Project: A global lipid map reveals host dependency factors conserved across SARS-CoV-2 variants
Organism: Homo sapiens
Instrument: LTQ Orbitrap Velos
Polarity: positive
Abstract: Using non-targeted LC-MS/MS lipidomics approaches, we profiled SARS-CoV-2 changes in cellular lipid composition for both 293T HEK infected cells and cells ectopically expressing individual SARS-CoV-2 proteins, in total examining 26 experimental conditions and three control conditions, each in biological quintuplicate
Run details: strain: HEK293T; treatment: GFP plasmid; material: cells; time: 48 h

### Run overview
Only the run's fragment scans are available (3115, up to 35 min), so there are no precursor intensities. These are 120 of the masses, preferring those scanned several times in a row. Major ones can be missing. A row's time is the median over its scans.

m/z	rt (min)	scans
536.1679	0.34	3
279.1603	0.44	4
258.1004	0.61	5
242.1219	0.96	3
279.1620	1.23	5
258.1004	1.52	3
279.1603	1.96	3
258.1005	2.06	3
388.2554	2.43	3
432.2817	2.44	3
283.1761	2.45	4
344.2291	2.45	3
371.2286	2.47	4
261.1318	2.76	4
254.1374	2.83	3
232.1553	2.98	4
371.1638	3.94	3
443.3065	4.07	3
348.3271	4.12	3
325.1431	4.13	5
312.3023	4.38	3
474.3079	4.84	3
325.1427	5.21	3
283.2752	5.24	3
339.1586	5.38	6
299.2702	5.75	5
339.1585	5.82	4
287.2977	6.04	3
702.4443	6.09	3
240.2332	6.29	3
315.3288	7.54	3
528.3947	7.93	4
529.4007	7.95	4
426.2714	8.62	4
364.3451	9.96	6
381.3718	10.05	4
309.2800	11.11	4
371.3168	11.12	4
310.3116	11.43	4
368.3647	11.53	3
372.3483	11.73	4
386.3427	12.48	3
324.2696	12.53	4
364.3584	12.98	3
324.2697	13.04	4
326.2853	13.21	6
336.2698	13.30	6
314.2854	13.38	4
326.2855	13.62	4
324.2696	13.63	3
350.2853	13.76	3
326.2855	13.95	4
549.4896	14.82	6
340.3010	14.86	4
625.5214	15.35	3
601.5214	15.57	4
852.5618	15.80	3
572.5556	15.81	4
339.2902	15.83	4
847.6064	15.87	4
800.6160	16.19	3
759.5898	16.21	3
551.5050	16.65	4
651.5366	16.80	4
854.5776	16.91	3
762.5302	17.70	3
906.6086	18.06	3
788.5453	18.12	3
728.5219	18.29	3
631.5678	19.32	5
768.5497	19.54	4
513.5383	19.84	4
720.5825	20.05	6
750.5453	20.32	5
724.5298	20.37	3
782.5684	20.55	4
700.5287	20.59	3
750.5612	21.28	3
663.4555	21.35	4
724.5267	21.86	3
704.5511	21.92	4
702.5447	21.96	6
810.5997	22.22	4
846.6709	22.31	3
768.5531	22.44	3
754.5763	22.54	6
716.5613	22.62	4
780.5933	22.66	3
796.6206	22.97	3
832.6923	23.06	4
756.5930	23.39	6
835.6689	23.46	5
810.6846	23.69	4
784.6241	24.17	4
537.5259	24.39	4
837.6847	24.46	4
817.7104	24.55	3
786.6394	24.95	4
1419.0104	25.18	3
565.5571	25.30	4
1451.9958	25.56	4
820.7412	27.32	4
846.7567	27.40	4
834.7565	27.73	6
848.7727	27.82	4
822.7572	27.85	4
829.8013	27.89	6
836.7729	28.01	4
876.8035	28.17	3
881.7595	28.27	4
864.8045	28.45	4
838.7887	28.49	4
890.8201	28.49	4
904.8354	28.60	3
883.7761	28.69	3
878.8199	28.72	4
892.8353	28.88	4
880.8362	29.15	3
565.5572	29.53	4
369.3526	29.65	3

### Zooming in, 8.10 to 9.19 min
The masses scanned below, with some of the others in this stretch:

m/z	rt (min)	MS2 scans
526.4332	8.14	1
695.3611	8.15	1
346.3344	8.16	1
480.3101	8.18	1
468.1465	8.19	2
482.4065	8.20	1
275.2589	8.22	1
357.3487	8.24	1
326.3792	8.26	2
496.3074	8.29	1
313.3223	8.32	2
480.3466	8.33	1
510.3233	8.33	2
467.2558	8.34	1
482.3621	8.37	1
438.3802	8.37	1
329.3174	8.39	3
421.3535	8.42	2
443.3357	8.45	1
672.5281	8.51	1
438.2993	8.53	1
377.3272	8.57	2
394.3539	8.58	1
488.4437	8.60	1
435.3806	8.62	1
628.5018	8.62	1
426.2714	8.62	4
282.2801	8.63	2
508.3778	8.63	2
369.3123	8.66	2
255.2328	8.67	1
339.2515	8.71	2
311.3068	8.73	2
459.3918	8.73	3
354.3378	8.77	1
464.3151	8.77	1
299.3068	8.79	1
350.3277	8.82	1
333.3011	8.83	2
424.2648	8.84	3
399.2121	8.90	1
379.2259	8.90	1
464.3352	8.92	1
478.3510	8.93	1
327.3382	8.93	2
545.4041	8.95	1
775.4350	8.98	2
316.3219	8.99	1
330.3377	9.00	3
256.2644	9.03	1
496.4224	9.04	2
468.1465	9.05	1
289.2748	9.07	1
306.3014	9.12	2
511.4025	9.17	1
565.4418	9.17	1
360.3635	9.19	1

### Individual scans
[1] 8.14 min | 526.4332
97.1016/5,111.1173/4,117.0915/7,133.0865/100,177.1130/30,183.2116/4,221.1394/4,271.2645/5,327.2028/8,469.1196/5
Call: Peaks explained: 327.2028 C14H31O8+, 117.0915 C6H13O2+. Likely formula C27H56O8 ([M+NH4]+, ion C27H60NO8+). Estimated probability 0.96.
Ranked candidates for C27H56O8 [M+NH4]+: 23% CCCCCCCCCCCCCOCCOCCOCCOCCOCCOCCOCCO; 15% CC(C)CCCCCCCCCCOCCOCCOCCOCCOCCOCCOCCO; 62% none of these

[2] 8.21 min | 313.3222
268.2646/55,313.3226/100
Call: Likely formula C19H40N2O ([M+H]+, ion C19H41N2O+). Estimated probability 0.93.
Ranked candidates for C19H40N2O [M+H]+: 43% N-[3-(dimethylamino)propyl]tetradecanamide, CCCCCCCCCCCCCC(=O)NCCCN(C)C; 5% N-[3-(dimethylamino)propyl]-2-hexyloctanamide, CCCCCCC(CCCCCC)C(=O)NCCCN(C)C; 4% N-[2-(dimethylamino)ethyl]-N-methyltetradecanamide, CCCCCCCCCCCCCC(=O)N(C)CCN(C)C; 3% N-[2-(dimethylamino)ethyl]pentadecanamide, CCCCCCCCCCCCCCC(=O)NCCN(C)C; 45% none of these

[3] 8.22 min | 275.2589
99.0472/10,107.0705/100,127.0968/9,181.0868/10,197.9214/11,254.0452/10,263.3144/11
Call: Best ion formula, uncertain: C16H35O3+. Estimated probability 0.51.
Ranked candidates for C16H34O3 [M+H]+: 14% 2-(2-dodecoxyethoxy)ethanol, CCCCCCCCCCCCOCCOCCO; 86% none of these

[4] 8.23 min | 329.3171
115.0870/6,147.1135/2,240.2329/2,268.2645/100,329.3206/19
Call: Composition C19H41N2O2+; not identified further. Estimated probability 0.96.
Ranked candidates for C19H40N2O2 [M+H]+: 25% N,N-dimethyl-3-(tetradecanoylamino)propan-1-amine oxide, CCCCCCCCCCCCCC(=O)NCCC[N+](C)(C)[O-]; 75% none of these

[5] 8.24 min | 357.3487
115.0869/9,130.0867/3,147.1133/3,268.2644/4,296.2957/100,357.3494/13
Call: Fragments: 296.2957 C19H38NO+, 115.0869 C5H11N2O+. Likely formula C21H44N2O2 ([M+H]+, ion C21H45N2O2+). Estimated probability 0.85.
Ranked candidates for C21H44N2O2 [M+H]+: 15% 3-(hexadecanoylamino)-N,N-dimethylpropan-1-amine oxide, CCCCCCCCCCCCCCCC(=O)NCCC[N+](C)(C)[O-]; 7% N-[3-(2-hydroxyethylamino)propyl]hexadecanamide, CCCCCCCCCCCCCCCC(=O)NCCCNCCO; 78% none of these

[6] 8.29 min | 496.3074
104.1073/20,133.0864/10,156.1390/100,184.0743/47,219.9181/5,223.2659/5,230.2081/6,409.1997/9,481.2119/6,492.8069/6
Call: By mass alone: 156.1390 C9H18NO+, 133.0864 C6H13O3+, 104.1073 C5H14NO+. Possible markers: 104.1073 (choline). Formula: undetermined. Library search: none.

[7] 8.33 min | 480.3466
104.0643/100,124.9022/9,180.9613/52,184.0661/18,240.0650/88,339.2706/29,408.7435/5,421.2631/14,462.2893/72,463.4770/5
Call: Best ion formula, uncertain: C24H51NO6P+. Some main peaks are unassigned, so the spectrum may be mixed.

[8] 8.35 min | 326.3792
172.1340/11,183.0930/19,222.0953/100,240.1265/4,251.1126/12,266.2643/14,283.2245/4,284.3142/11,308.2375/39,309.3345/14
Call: Best ion formula, uncertain: C22H48N+. Some main peaks are unassigned, so the spectrum may be mixed.

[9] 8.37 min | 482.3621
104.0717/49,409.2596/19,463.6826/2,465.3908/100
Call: Composition C24H53NO6P+; not identified further. This scan alone may not settle the call. Some main peaks are unassigned, so the spectrum may be mixed.

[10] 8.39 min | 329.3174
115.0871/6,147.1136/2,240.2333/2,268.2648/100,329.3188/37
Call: Composition C19H41N2O2+; not identified further. Estimated probability 0.97.
Ranked candidates for C19H40N2O2 [M+H]+: 20% N,N-dimethyl-3-(tetradecanoylamino)propan-1-amine oxide, CCCCCCCCCCCCCC(=O)NCCC[N+](C)(C)[O-]; 80% none of these

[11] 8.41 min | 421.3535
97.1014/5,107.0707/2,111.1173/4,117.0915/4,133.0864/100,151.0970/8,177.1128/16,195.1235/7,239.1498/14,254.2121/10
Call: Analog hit: Laureth-5 | CCCCCCCCCCCCOCCOCCOCCOCCOCCO | [M+H]+ | delta +14.0157 | +CH2. Ion C23H49O6+, neutral C23H48O6. The link is tentative.

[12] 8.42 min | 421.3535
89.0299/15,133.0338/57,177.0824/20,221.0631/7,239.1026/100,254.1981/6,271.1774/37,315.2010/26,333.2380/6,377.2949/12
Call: Composition C23H49O6+; not identified further. This scan alone may not settle the call. Some main peaks are unassigned, so the spectrum may be mixed.

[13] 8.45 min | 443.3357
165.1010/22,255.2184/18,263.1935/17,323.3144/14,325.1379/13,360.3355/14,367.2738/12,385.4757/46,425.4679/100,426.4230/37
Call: Elutes with scan 11, and together they fit one molecule, C23H48O6, as [M+H]+ there and [M+Na]+ here. The ion is then C23H48NaO6+.

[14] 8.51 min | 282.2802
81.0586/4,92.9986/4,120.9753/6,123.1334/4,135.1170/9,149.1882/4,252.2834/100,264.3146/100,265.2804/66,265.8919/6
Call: Best ion formula, uncertain: C18H36NO+. This scan alone may not settle the call. Some main peaks are unassigned, so the spectrum may be mixed.

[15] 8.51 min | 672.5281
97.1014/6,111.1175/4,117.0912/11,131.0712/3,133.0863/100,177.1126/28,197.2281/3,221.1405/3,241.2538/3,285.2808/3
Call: Tentatively CCCCCCCCCCCCCCOCCOCCOCCOCCOCCOCCOCCOCCOCCOCCO or a related isomer (C34H70O11, [M+NH4]+). Estimated probability 0.52. Likely class: Organooxygen compounds.
Ranked candidates for C34H70O11 [M+NH4]+: 49% CCCCCCCCCCCCCCOCCOCCOCCOCCOCCOCCOCCOCCOCCOCCO; 51% none of these

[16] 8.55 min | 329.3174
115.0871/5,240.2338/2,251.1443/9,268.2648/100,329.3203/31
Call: Assigned ions: 268.2648 C17H34NO+, 115.0871 C5H11N2O+. Best ion formula, uncertain: C19H41N2O2+. Estimated probability 0.88.
Ranked candidates for C19H40N2O2 [M+H]+: 20% N,N-dimethyl-3-(tetradecanoylamino)propan-1-amine oxide, CCCCCCCCCCCCCC(=O)NCCC[N+](C)(C)[O-]; 80% none of these

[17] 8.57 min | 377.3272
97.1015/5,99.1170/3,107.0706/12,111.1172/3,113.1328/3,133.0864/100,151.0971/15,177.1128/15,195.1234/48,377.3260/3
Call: Assigned ions: 195.1234 C8H19O5+, 151.0971 C6H15O4+, 107.0706 C4H11O3+. Likely formula C21H44O5 ([M+H]+, ion C21H45O5+). Estimated probability 0.99.

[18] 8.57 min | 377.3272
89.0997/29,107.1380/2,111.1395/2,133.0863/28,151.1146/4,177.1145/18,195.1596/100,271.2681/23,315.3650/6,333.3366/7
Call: Composition C21H45O5+; not identified further. This scan alone may not settle the call. Some main peaks are unassigned, so the spectrum may be mixed.

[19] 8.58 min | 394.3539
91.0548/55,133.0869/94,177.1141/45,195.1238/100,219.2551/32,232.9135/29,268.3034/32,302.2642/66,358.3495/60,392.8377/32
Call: Comes out with scan 17, and the two masses fit one molecule, C21H44O5, as [M+H]+ there and [M+NH4]+ here. So this ion is probably C21H48NO5+.

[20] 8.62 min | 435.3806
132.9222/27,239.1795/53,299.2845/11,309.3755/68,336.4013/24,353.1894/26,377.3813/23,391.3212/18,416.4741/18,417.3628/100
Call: Best ion formula, uncertain: C23H51N2O5+. Another ion of the same compound would help confirm this.

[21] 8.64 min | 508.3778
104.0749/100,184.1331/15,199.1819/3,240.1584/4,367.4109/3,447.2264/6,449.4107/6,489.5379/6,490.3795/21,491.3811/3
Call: Best ion formula, uncertain: C26H55NO6P+. Estimated probability 0.57.

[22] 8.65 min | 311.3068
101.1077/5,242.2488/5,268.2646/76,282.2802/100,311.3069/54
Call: Likely formula C19H38N2O ([M+H]+, ion C19H39N2O+). Estimated probability 0.85.

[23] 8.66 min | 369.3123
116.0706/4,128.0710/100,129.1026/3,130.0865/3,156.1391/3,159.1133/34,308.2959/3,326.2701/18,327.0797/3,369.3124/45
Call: Peaks explained: 326.2701 C19H36NO3+, 159.1133 C7H15N2O2+, 128.0710 C6H10NO2+. Best ion formula, uncertain: C21H41N2O3+. Estimated probability 0.67.

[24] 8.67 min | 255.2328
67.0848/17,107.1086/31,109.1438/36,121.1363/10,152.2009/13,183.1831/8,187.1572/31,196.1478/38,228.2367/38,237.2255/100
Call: Composition C16H31O2+; not identified further. This scan alone may not settle the call. Some main peaks are unassigned, so the spectrum may be mixed.

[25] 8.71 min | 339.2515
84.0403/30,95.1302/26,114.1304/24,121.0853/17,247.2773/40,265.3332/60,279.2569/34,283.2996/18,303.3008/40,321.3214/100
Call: Composition C18H36NaO4+; not identified further. Another ion of the same compound would help confirm this. Some main peaks are unassigned, so the spectrum may be mixed.

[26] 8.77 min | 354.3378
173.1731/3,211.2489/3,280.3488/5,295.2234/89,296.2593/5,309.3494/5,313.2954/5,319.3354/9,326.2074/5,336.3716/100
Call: Best ion formula, uncertain: C22H44NO2+. Some main peaks are unassigned, so the spectrum may be mixed.

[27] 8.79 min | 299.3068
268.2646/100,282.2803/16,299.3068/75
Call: Likely formula C18H38N2O ([M+H]+, ion C18H39N2O+). Estimated probability 1.00.
Ranked candidates for C18H38N2O [M+H]+: 39% N-[3-(methylamino)propyl]tetradecanamide, CCCCCCCCCCCCCC(=O)NCCCNC; 61% none of these

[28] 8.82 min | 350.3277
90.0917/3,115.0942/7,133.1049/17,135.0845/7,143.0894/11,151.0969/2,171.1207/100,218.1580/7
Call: Best ion formula, uncertain: C19H44NO4+. Another ion of the same compound would help confirm this. Some main peaks are unassigned, so the spectrum may be mixed.

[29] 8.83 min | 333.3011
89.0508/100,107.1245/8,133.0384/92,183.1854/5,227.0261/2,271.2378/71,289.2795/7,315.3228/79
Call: Composition C19H41O4+; not identified further. This scan alone may not settle the call. Some main peaks are unassigned, so the spectrum may be mixed.

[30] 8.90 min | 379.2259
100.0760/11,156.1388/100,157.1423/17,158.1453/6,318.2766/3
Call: By mass alone: 156.1388 C9H18NO+, 100.0760 C5H10NO+. Formula: undetermined. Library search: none.

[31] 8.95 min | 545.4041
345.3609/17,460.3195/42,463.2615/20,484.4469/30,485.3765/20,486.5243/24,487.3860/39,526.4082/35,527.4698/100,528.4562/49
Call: Composition C28H58NaO8+; not identified further. Another ion of the same compound would help confirm this.

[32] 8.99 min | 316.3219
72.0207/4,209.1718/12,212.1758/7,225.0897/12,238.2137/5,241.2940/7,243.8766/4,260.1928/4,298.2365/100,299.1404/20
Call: Composition C19H42NO2+; not identified further. Some main peaks are unassigned, so the spectrum may be mixed.

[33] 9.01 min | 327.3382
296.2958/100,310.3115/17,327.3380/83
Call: Assigned product ions: 310.3115 C20H40NO+, 296.2958 C19H38NO+. Likely formula C20H42N2O ([M+H]+, ion C20H43N2O+). Estimated probability 0.99.
Ranked candidates for C20H42N2O [M+H]+: 29% N-[3-(methylamino)propyl]hexadecanamide, CCCCCCCCCCCCCCCC(=O)NCCCNC; 71% none of these

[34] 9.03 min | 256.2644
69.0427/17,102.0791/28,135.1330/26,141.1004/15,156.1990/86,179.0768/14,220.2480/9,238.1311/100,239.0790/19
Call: Best ion formula, uncertain: C16H34NO+. This scan alone may not settle the call. Some main peaks are unassigned, so the spectrum may be mixed.

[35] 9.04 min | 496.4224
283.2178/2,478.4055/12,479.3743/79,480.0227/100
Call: Composition C26H58NO7+; not identified further. This scan alone may not settle the call. Some main peaks are unassigned, so the spectrum may be mixed.

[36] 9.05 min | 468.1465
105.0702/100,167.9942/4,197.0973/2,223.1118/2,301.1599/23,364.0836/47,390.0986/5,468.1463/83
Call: Best ion formula, uncertain: C29H26NOS2+. Estimated probability 0.60.

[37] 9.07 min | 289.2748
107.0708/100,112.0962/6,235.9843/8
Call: Likely formula C17H36O3 ([M+H]+, ion C17H37O3+). Estimated probability 0.71.

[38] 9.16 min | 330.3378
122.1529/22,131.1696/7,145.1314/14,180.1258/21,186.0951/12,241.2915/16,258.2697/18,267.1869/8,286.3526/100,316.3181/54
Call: Best ion formula, uncertain: C20H44NO2+.

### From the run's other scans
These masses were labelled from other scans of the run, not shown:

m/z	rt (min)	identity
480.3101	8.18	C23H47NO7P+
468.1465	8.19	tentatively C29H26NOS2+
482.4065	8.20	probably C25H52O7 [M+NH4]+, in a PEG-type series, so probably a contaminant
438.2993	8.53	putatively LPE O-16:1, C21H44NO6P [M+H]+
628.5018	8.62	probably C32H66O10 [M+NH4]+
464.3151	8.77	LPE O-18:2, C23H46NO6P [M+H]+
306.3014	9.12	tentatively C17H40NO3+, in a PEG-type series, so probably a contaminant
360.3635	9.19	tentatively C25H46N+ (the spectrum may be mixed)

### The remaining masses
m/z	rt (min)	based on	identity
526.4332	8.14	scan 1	probably C27H56O8 [M+NH4]+, in a PEG-type series, so probably a contaminant
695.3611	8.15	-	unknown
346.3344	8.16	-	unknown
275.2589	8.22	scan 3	tentatively C16H35O3+
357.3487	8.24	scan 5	probably C21H44N2O2 [M+H]+
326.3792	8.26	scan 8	tentatively C22H48N+ (the spectrum may be mixed)
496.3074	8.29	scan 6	unknown
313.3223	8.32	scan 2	probably C19H40N2O [M+H]+
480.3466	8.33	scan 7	tentatively C24H51NO6P+ (the spectrum may be mixed)
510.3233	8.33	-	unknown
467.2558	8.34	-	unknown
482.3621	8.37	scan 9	probably C24H53NO6P+ (the spectrum may be mixed)
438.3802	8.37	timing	probably [M+NH4]+ of the molecule that gives 421.3535 (C23H48O6)
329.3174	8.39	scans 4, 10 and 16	C19H41N2O2+
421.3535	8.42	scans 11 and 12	probably C23H48O6 [M+H]+
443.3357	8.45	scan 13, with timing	probably [M+Na]+ of the molecule that gives 421.3535 (C23H48O6)
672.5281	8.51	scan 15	tentatively CCCCCCCCCCCCCCOCCOCCOCCOCCOCCOCCOCCOCCOCCOCCO or an isomer, C34H70O11 [M+NH4]+, usually a lab contaminant
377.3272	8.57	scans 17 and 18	probably C21H44O5 [M+H]+
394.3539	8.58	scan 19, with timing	probably [M+NH4]+ of the molecule that gives 377.3272 (C21H44O5)
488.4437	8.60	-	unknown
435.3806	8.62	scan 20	tentatively C23H51N2O5+
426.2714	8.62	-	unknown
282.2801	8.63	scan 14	tentatively C18H36NO+ (the spectrum may be mixed)
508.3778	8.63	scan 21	tentatively C26H55NO6P+
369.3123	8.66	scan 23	tentatively C21H41N2O3+
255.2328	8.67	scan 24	probably C16H31O2+ (the spectrum may be mixed)
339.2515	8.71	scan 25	probably C18H36NaO4+ (the spectrum may be mixed)
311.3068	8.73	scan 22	probably C19H38N2O [M+H]+
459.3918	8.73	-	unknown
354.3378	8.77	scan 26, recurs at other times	tentatively C22H44NO2+ (the spectrum may be mixed) (perhaps background, or a peak's tail)
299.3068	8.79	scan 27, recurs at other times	probably C18H38N2O [M+H]+ (perhaps background, or a peak's tail)
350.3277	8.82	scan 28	tentatively C19H44NO4+ (the spectrum may be mixed), in a PEG-type series, so probably a contaminant
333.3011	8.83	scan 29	probably C19H41O4+ (the spectrum may be mixed)
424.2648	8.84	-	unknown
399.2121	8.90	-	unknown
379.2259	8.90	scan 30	unknown
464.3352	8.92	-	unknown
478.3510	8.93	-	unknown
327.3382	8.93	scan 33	probably C20H42N2O [M+H]+
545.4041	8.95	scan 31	probably C28H58NaO8+
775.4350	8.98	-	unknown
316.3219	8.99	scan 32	probably C19H42NO2+ (the spectrum may be mixed)
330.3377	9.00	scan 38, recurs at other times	tentatively C20H44NO2+ (perhaps background, or a peak's tail)
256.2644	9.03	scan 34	tentatively C16H34NO+ (the spectrum may be mixed)
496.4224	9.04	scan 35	probably C26H58NO7+ (the spectrum may be mixed)
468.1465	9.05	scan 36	tentatively C29H26NOS2+
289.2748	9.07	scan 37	probably C17H36O3 [M+H]+
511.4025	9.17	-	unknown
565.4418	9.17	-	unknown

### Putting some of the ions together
- At 8.42 min, 3 masses probably come from one molecule, C23H48O6: 421.3535 [M+H]+, 443.3357 [M+Na]+ and 438.3802 [M+NH4]+.
- At 8.57 min, 2 masses probably come from one molecule, C21H44O5: 377.3272 [M+H]+ and 394.3539 [M+NH4]+.